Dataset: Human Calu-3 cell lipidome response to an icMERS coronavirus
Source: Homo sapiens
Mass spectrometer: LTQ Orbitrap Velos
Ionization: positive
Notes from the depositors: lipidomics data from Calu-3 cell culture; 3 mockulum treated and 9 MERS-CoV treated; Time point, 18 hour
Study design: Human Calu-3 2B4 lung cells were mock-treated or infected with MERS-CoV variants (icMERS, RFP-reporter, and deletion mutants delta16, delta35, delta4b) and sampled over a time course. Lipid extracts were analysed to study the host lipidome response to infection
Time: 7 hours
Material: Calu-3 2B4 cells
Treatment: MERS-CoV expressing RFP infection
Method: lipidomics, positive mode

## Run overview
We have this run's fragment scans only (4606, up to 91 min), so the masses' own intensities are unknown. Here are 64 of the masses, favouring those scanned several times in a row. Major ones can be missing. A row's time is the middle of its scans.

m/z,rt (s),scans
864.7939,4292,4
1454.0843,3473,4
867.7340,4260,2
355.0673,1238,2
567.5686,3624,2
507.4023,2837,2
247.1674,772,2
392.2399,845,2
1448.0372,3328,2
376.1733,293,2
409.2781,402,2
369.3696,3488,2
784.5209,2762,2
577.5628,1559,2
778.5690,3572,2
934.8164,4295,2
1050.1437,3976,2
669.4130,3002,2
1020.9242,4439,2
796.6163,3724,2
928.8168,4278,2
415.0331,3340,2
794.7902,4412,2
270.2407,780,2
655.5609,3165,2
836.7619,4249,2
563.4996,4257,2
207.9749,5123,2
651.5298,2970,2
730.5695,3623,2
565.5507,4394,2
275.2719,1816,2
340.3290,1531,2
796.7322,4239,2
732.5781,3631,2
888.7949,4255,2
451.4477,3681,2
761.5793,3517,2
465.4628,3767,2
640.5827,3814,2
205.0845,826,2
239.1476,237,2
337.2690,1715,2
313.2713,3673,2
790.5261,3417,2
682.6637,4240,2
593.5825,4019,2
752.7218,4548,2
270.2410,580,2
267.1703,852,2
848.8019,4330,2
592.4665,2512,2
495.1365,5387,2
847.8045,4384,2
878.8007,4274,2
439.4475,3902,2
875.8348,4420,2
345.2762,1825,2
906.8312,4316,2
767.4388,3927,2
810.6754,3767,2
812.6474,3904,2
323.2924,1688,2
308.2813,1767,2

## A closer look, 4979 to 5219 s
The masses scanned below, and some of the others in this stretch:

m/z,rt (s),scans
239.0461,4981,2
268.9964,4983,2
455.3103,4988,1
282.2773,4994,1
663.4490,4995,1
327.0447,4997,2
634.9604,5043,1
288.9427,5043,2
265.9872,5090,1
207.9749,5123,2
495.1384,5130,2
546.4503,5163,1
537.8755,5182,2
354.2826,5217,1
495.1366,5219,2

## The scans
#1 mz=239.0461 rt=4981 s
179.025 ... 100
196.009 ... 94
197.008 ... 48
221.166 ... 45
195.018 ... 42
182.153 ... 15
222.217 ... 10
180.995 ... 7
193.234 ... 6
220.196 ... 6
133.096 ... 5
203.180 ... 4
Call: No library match. Formula: undetermined. Losses from the precursor: C2H4O2 to 179.025.

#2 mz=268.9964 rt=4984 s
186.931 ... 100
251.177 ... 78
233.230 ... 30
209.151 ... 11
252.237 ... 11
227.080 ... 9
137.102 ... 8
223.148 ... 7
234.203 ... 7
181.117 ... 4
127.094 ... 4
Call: Reads as salt cluster ion (C6H9O6Na4+). This scan alone may not settle the call. Confidence 0.95.

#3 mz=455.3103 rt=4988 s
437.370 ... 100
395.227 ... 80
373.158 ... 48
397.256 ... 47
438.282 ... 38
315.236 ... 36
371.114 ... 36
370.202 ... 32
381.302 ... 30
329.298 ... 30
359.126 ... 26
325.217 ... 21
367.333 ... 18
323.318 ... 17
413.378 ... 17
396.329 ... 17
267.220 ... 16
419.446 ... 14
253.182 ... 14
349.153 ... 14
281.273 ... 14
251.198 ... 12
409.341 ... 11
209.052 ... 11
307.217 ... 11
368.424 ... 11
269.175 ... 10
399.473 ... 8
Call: Best ion formula, uncertain: C27H44NaO4+. Another ion of the same compound would help confirm this.

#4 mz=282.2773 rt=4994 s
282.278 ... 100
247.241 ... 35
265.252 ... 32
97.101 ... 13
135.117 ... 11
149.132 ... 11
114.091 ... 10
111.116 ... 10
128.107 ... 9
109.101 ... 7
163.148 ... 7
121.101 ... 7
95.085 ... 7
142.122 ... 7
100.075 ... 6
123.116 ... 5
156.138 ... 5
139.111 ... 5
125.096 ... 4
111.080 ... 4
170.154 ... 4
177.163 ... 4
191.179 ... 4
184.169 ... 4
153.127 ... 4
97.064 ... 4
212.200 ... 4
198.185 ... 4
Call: Tentatively the lipid FA 18:1 amide (C18H35NO, [M+H]+). Confidence 0.61.
Fragment ions:
95.085 C7H11+
97.064 C6H9O+
97.101 C7H13+
100.075 C5H10NO+
109.101 C8H13+
111.080 C7H11O+
111.116 C8H15+
114.091 C6H12NO+
121.101 C9H13+
123.116 C9H15+
125.096 C8H13O+
128.107 C7H14NO+
135.117 C10H15+
139.111 C9H15O+
142.122 C8H16NO+
149.132 C11H17+
153.127 C10H17O+
156.138 C9H18NO+
170.154 C10H20NO+
184.169 C11H22NO+ loss of C7H14
198.185 C12H24NO+ loss of C6H12
212.200 C13H26NO+ loss of C5H10
247.241 C18H31+ loss of H2O + NH3
265.252 C18H33O+ loss of NH3
282.278 C18H36NO+ precursor

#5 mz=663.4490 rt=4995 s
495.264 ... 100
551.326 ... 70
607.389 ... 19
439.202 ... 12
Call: [M+H]+ of C42H63O4P; best candidate, uncertain: Tris(2,4-di-tert-butylphenyl)phosphate, CC(C)(C)c1ccc(OP(=O)(Oc2ccc(C(C)(C)C)cc2C(C)(C)C)Oc2ccc(C(C)(C)C)cc2C(C)(C)C)c(C(C)(C)C)c1. Confidence 0.54.
Fragment ions:
439.202 C26H32O4P+
495.264 C30H40O4P+
551.326 C34H48O4P+
607.389 C38H56O4P+ loss of C4H8
Chance of each structure for C42H63O4P [M+H]+:
Tris(2,4-di-tert-butylphenyl)phosphate, CC(C)(C)c1ccc(OP(=O)(Oc2ccc(C(C)(C)C)cc2C(C)(C)C)Oc2ccc(C(C)(C)C)cc2C(C)(C)C)c(C(C)(C)C)c1 (0.54)
tris(3,5-ditert-butylphenyl) phosphate, CC(C)(C)c1cc(OP(=O)(Oc2cc(C(C)(C)C)cc(C(C)(C)C)c2)Oc2cc(C(C)(C)C)cc(C(C)(C)C)c2)cc(C(C)(C)C)c1 (0.04)
something else (0.42)

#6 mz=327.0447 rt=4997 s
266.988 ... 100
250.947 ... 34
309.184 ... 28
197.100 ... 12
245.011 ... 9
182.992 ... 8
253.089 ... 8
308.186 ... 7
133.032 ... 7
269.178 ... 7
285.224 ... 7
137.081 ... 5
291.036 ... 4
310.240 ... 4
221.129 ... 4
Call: Tentatively Gliotoxin, CN1C(=O)C23CC4=CC=CC(O)C4N2C(=O)C1(CO)SS3 or a related isomer (C13H14N2O4S2, [M+H]+). This scan alone may not settle the call. Confidence 0.52.
Fragment ions:
182.992 C8H7OS2+
266.988 C10H7N2O3S2+ loss of C3H8O

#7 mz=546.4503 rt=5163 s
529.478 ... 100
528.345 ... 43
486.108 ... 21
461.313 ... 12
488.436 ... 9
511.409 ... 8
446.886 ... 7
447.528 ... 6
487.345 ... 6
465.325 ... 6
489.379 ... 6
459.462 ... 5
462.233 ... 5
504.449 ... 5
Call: Best ion formula, uncertain: C34H60NO4+. This scan alone may not settle the call. Some main peaks are unassigned, so the spectrum may be mixed.

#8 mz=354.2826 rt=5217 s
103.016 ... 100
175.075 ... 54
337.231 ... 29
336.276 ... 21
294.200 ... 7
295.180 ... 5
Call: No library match. Formula: undetermined.

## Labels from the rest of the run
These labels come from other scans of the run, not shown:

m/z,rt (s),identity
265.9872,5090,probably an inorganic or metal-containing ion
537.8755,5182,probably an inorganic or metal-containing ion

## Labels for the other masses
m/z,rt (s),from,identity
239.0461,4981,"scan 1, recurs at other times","unlabelled (perhaps background, or a peak's tail)"
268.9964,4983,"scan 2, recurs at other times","probably a salt cluster ion (perhaps background, or a peak's tail)"
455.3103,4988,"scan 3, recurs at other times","tentatively C27H44NaO4+ (perhaps background, or a peak's tail)"
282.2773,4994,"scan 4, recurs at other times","tentatively FA 18:1 amide, C18H35NO [M+H]+, usually a lab contaminant (perhaps background, or a peak's tail)"
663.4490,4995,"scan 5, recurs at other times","tentatively Tris(2,4-di-tert-butylphenyl)phosphate, C42H63O4P [M+H]+, usually a lab contaminant (perhaps background, or a peak's tail)"
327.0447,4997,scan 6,"tentatively Gliotoxin or an isomer, C13H14N2O4S2 [M+H]+"
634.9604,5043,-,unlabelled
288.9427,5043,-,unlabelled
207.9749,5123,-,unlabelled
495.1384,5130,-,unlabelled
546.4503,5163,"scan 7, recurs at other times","tentatively C34H60NO4+ (the spectrum may be mixed) (perhaps background, or a peak's tail)"
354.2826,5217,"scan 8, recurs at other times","unlabelled (perhaps background, or a peak's tail)"
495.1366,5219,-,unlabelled